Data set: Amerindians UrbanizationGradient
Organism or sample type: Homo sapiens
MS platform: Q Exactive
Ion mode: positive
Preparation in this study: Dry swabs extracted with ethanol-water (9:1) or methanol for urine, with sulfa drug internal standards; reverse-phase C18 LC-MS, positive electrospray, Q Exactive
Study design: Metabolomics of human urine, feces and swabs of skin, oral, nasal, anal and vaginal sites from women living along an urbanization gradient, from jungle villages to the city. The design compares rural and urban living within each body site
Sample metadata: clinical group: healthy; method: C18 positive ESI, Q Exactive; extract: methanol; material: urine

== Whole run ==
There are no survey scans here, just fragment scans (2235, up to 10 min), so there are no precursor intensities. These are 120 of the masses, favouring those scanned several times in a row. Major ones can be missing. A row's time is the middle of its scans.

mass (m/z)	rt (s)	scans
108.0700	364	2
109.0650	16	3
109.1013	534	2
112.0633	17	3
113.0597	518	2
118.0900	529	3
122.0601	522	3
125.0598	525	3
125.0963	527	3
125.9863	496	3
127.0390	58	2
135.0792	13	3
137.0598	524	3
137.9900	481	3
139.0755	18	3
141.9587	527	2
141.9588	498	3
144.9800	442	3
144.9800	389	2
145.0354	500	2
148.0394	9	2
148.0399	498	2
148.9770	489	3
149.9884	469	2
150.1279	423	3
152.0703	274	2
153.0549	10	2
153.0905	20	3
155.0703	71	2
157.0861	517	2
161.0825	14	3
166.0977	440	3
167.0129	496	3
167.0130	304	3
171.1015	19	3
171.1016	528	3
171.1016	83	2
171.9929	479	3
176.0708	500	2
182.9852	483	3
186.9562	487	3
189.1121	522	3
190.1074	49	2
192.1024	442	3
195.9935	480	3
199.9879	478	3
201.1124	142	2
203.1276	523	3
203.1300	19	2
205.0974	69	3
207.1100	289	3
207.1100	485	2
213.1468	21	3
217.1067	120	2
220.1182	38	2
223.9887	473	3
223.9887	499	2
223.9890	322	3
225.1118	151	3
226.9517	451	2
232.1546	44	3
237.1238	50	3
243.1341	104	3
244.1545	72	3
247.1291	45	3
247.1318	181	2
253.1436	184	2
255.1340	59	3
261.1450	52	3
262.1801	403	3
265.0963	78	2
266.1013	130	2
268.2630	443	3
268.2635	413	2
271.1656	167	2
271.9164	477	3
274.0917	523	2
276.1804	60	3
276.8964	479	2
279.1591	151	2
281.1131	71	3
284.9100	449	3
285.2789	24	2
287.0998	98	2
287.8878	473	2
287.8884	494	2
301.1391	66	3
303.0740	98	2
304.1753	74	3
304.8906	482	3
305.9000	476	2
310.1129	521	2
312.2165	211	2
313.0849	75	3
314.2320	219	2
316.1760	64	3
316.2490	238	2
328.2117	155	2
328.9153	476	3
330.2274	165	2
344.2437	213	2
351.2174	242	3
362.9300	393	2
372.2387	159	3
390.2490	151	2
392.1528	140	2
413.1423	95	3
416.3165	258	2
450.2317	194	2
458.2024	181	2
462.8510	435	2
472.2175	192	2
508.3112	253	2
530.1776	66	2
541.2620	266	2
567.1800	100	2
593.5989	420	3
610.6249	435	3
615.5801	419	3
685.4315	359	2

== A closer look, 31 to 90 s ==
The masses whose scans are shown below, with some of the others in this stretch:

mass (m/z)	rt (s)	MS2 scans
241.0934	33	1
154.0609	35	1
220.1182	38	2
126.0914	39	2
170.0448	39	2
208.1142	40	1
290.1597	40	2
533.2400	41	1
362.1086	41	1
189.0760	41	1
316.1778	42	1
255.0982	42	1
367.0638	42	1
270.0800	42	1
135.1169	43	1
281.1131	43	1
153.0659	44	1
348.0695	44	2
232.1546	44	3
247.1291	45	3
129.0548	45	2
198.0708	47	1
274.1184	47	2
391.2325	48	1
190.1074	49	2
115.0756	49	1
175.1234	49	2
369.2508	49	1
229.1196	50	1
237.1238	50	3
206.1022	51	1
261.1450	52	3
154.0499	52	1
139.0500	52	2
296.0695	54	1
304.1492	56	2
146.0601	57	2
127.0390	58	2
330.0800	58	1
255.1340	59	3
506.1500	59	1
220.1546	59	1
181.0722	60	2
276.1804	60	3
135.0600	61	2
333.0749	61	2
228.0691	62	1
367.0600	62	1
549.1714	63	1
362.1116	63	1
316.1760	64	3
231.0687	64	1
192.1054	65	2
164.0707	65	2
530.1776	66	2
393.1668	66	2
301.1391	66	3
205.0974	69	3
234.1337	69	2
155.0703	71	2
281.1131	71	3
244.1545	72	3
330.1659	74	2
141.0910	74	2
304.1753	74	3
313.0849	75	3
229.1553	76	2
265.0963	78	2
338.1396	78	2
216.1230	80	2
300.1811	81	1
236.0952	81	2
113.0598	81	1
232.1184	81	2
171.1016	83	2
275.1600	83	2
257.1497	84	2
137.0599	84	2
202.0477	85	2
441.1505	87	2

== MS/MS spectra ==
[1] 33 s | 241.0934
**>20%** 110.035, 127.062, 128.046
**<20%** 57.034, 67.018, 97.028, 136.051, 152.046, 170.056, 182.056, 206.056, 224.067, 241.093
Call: Assigned ions: 128.046 C4H6N3O2+, 127.062 C4H7N4O+, 110.035 C4H4N3O+. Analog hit: Acadesine | NC(=O)c1ncn(C2OC(CO)C(O)C2O)c1N | [M+H]+ | delta -18.0106 | -H2O. (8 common, 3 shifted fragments) Ion formula C9H13N4O4+. Treat the relationship as a lead only.

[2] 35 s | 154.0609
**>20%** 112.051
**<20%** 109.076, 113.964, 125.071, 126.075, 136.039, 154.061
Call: Ion C6H8N3O2+, likely [M+H]+ of C6H7N3O2; structure open. Confidence 0.94.
Chance of each structure for C6H7N3O2 [M+H]+: 0.50 N-(2-oxo-1H-pyrimidin-6-yl)acetamide, CC(=O)Nc1ccnc(=O)[nH]1; 0.50 none of these

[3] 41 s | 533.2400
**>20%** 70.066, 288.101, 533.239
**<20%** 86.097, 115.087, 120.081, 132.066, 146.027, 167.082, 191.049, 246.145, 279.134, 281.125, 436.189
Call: Assigned product ions: 146.027 C5H8NO2S+, 132.066 C5H10NO3+, 115.087 C5H11N2O+, 70.066 C4H8N+. Ion C21H37N6O8S+, likely [M+H]+ of C21H36N6O8S; structure open. Confidence 0.98.

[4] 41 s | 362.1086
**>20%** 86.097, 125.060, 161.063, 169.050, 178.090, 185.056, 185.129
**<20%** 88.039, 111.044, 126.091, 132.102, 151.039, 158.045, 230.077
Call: Fragment formulas: 169.050 C8H9O4+, 125.060 C7H9O2+. Composition C14H20NO10+; not identified further. Confidence 0.99.

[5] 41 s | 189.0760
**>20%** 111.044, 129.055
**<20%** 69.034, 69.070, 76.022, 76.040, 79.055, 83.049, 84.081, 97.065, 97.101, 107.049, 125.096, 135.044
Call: Assigned product ions: 135.044 C8H7O2+, 129.055 C6H9O3+, 111.044 C6H7O2+, 107.049 C7H7O+. Composition C8H13O5+; not identified further. Confidence 1.00.

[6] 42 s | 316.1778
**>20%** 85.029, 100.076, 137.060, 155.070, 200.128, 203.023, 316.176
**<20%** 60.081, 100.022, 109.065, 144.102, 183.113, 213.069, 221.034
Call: Assigned product ions: 100.076 C5H10NO+, 85.029 C4H5O2+. Tentatively the lipid CAR 8:2;O2 (C15H25NO6, [M+H]+). Confidence 0.51.

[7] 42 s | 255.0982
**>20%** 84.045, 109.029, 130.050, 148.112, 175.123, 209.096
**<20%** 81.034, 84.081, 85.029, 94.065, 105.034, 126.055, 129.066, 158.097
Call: Ion formula probably C11H15N2O5+. This scan alone may not settle the call. Confidence 0.79.

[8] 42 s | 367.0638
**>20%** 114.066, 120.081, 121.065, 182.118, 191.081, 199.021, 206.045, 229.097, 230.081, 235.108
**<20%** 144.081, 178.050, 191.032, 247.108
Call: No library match. Formula: undetermined. Precursor loses C6H8O6 to 191.032. By mass alone: 144.081 C10H10N+, 121.065 C8H9O+, 120.081 C8H10N+, 114.066 C4H8N3O+.

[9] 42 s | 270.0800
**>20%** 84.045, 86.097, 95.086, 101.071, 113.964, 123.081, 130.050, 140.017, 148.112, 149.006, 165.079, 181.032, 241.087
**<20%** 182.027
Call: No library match. Tentative formulas, best first: C12H16NO4S+ 0.64. Top candidate: [M+H]+ of C12H15NO4S. If C12H16NO4S+: assigned ions: 149.006 C8H5OS+, 130.050 C5H8NO3+, 123.081 C8H11O+, 84.045 C4H6NO+.

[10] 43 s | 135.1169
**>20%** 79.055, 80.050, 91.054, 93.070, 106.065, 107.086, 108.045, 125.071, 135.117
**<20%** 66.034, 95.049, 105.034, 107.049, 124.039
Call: Composition C10H15+; not identified further. Possibly formed in the source. Confidence 0.99.

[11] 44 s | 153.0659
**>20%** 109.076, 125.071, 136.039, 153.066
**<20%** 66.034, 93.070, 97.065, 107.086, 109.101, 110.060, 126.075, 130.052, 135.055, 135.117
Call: Fragments: 136.039 C7H6NO2+, 125.071 C6H9N2O+, 109.076 C6H9N2+. Ion C7H9N2O2+, likely [M+H]+ of C7H8N2O2; structure open. Confidence 0.91.

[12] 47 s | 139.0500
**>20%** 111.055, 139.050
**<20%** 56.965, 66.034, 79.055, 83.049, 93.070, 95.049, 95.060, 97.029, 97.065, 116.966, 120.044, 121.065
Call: Peaks explained: 111.055 C5H7N2O+, 95.060 C5H7N2+. Ion C6H7N2O2+, likely [M+H]+ of C6H6N2O2; structure open. Confidence 0.94.

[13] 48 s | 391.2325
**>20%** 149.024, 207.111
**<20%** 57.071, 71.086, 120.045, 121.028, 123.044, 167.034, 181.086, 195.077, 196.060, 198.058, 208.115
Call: Fragments: 207.111 C9H16N2NaO2+, 149.024 C8H5O3+, 121.028 C7H5O2+, 120.045 C7H6NO+. Ion formula probably C18H32N4NaO4+. Confidence 0.82.

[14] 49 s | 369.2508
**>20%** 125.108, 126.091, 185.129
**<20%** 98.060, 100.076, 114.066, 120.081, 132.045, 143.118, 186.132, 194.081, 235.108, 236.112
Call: Fragments: 185.129 C9H17N2O2+, 126.091 C7H12NO+, 125.108 C7H13N2+. Composition C18H33N4O4+; not identified further. Confidence 0.95.

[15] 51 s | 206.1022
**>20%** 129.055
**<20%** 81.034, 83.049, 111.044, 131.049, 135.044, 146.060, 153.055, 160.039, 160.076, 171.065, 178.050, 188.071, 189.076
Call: Fragments: 189.076 C8H13O5+, 171.065 C8H11O4+, 135.044 C8H7O2+, 129.055 C6H9O3+, 111.044 C6H7O2+. Ion C8H16NO5+, likely [M+NH4]+ of C8H12O5; structure open. Confidence 0.97.
Chance of each structure for C8H12O5 [M+NH4]+: 0.28 2-[(2S,5R)-5-(carboxymethyl)oxolan-2-yl]acetic acid, O=C(O)CC1CCC(CC(=O)O)O1; 0.72 none of these

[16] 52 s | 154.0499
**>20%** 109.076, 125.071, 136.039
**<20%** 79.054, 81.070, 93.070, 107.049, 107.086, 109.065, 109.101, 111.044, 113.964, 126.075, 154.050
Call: Ion C7H8NO3+, likely [M+H]+ of C7H7NO3; structure open. Confidence 0.89.

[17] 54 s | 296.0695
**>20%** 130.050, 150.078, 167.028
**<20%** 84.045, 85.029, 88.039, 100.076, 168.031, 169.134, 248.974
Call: Assigned ions: 167.028 C7H7N2OS+, 130.050 C5H8NO3+. Ion C12H14N3O4S+, likely [M+H]+ of C12H13N3O4S; structure open. Confidence 0.84.
Chance of each structure for C12H13N3O4S [M+H]+: 0.16 CC(=O)NC(CSc1nc2ccc(O)cc2[nH]1)C(=O)O; 0.84 none of these

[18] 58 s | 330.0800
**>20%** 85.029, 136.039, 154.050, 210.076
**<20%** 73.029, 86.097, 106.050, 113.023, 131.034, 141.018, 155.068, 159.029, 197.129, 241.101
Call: Assigned ions: 154.050 C7H8NO3+, 136.039 C7H6NO2+. Ion C13H16NO9+, likely [M+H]+ of C13H15NO9; structure open. Confidence 0.94. Likely class: Organooxygen compounds.

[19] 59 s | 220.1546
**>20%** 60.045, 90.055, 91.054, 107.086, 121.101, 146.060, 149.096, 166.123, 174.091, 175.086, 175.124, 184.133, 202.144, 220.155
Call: Fragments: 202.144 C10H20NO3+, 184.133 C10H18NO2+, 149.096 C10H13O+, 91.054 C7H7+, 90.055 C3H8NO2+, 60.045 C2H6NO+. Composition C10H22NO4+; not identified further. Confidence 0.99.

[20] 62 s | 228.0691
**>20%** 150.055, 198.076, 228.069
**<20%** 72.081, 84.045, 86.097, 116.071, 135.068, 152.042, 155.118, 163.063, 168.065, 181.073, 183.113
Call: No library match. Formula: undetermined. By mass alone: 116.071 C5H10NO2+, 86.097 C5H12N+, 84.045 C4H6NO+, 72.081 C4H10N+.

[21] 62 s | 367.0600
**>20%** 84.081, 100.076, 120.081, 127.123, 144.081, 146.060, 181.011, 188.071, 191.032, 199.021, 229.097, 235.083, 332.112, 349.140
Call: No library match. Tentative formulas, best first: C15H15N2O7S+ 0.33. By mass alone: 144.081 C10H10N+, 127.123 C7H15N2+, 120.081 C8H10N+, 100.076 C5H10NO+, 84.081 C5H10N+.

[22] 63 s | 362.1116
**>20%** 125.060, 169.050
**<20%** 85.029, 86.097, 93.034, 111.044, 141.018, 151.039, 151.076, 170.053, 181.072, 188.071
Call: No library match. Tentative formulas, best first: C13H21N3O7P+ 0.15. By mass alone: 125.060 C7H9O2+, 111.044 C6H7O2+.

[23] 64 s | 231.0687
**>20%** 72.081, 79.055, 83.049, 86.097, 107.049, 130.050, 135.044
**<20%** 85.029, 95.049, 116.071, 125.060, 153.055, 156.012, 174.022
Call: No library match. Formula: undetermined. By mass alone: 125.060 C7H9O2+, 107.049 C7H7O+, 85.029 C4H5O2+, 83.049 C5H7O+, 79.055 C6H7+.

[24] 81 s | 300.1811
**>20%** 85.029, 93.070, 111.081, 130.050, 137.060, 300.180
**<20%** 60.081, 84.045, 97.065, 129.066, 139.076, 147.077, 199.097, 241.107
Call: Fragment formulas: 137.060 C8H9O2+, 130.050 C5H8NO3+, 111.081 C7H11O+, 97.065 C6H9O+, 93.070 C7H9+, 85.029 C4H5O2+. Level 3: CAR 8:2;O | C15H25NO5 | [M+H]+.

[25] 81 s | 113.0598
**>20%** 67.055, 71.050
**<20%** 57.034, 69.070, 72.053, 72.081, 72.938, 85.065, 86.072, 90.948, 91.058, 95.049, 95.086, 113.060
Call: Assigned ions: 95.049 C6H7O+, 71.050 C4H7O+, 67.055 C5H7+. Composition C6H9O2+; not identified further. Possibly formed in the source. Confidence 1.00.

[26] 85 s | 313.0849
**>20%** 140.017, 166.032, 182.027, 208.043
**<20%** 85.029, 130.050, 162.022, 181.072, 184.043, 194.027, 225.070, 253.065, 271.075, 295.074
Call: Fragment formulas: 271.075 C11H15N2O4S+, 208.043 C10H10NO2S+, 182.027 C8H8NO2S+, 166.032 C8H8NOS+, 140.017 C6H6NOS+, 85.029 C4H5O2+. Likely Acetaminophen mercapturate, CC(=O)Nc1ccc(O)c(SCC(NC(C)=O)C(=O)O)c1 (C13H16N2O5S, [M+H]+). Confidence 0.75.
Chance of each structure for C13H16N2O5S [M+H]+: 0.75 Acetaminophen mercapturate, CC(=O)Nc1ccc(O)c(SCC(NC(C)=O)C(=O)O)c1; 0.25 none of these

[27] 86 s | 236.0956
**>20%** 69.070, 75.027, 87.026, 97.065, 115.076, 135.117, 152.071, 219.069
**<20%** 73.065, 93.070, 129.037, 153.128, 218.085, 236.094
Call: Fragments: 152.071 C8H10NO2+, 115.076 C6H11O2+, 75.027 C3H7S+, 69.070 C5H9+. Ion C9H18NO4S+, likely [M+H]+ of C9H17NO4S; structure open. Confidence 0.97. Likely class: Carboxylic acids and derivatives.
Chance of each structure for C9H17NO4S [M+H]+: 0.36 6-(2-amino-2-carboxyethyl)sulfanylhexanoic acid, NC(CSCCCCCC(=O)O)C(=O)O; 0.64 none of these

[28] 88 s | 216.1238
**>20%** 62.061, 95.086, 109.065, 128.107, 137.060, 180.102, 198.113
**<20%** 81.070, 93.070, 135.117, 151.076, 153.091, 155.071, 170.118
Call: Assigned product ions: 198.113 C10H16NO3+, 180.102 C10H14NO2+, 137.060 C8H9O2+, 109.065 C7H9O+, 95.086 C7H11+, 62.061 C2H8NO+. Composition C10H18NO4+; not identified further. Confidence 1.00.

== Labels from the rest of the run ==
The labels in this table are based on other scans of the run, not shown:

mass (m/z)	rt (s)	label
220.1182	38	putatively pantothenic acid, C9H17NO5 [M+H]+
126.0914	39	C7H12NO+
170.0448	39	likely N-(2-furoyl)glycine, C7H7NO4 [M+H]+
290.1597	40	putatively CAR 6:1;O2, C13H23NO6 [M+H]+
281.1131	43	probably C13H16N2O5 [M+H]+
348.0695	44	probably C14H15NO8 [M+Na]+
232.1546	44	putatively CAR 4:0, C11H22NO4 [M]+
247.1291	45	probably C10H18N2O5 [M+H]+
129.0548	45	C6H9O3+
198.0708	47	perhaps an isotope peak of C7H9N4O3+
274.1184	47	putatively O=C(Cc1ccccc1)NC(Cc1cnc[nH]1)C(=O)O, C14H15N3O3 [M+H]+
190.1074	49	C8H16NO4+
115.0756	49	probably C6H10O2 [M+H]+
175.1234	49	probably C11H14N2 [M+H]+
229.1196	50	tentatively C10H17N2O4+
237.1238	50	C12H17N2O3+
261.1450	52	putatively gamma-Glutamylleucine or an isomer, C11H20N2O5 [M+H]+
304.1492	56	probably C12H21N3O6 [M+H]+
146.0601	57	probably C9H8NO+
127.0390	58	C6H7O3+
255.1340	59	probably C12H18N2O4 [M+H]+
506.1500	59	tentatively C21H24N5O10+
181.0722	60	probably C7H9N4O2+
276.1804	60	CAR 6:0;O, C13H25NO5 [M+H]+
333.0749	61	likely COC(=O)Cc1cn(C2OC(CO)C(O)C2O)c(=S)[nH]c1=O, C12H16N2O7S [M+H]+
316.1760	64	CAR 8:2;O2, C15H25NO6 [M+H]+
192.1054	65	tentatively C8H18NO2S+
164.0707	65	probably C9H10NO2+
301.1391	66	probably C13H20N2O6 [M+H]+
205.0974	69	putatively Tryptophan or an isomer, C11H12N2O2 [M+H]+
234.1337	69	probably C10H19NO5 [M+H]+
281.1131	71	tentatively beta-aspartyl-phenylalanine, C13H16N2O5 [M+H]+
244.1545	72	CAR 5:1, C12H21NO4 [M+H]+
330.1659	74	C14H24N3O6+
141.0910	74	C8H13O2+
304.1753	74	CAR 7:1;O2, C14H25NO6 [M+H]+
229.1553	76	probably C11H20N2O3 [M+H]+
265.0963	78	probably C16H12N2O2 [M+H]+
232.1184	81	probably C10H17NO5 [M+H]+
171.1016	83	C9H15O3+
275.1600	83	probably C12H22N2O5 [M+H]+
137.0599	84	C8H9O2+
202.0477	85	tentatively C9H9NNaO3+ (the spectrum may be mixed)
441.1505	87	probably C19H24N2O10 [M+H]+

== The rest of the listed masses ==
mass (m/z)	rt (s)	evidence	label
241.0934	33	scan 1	C9H13N4O4+
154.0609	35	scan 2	probably C6H7N3O2 [M+H]+
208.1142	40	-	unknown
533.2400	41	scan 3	probably C21H36N6O8S [M+H]+
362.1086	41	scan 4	C14H20NO10+
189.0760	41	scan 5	C8H13O5+
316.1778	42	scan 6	tentatively CAR 8:2;O2, C15H25NO6 [M+H]+
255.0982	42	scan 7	tentatively C11H15N2O5+
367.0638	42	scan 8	unknown
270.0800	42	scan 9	unknown
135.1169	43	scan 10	C10H15+
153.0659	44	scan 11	probably C7H8N2O2 [M+H]+
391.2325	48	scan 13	tentatively C18H32N4NaO4+
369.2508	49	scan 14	C18H33N4O4+
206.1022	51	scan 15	probably C8H12O5 [M+NH4]+
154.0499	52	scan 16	probably C7H7NO3 [M+H]+
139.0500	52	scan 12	probably C6H6N2O2 [M+H]+
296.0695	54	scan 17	probably C12H13N3O4S [M+H]+
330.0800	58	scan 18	probably C13H15NO9 [M+H]+
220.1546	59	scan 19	C10H22NO4+
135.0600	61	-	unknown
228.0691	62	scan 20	unknown
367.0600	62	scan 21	unknown
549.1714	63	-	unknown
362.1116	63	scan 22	unknown
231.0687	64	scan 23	unknown
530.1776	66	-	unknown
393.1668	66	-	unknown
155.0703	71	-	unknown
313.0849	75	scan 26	likely Acetaminophen mercapturate, C13H16N2O5S [M+H]+
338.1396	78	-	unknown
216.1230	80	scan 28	C10H18NO4+
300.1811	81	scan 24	CAR 8:2;O, C15H25NO5 [M+H]+
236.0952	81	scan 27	probably C9H17NO4S [M+H]+
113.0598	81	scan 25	C6H9O2+
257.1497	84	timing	probably [M+H-H2O]+ of the molecule that gives 275.1600 (C12H22N2O5)

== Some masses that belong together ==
- At 83 s, 2 masses probably come from one molecule, C12H22N2O5: 275.1600 [M+H]+ and 257.1497 [M+H-H2O]+.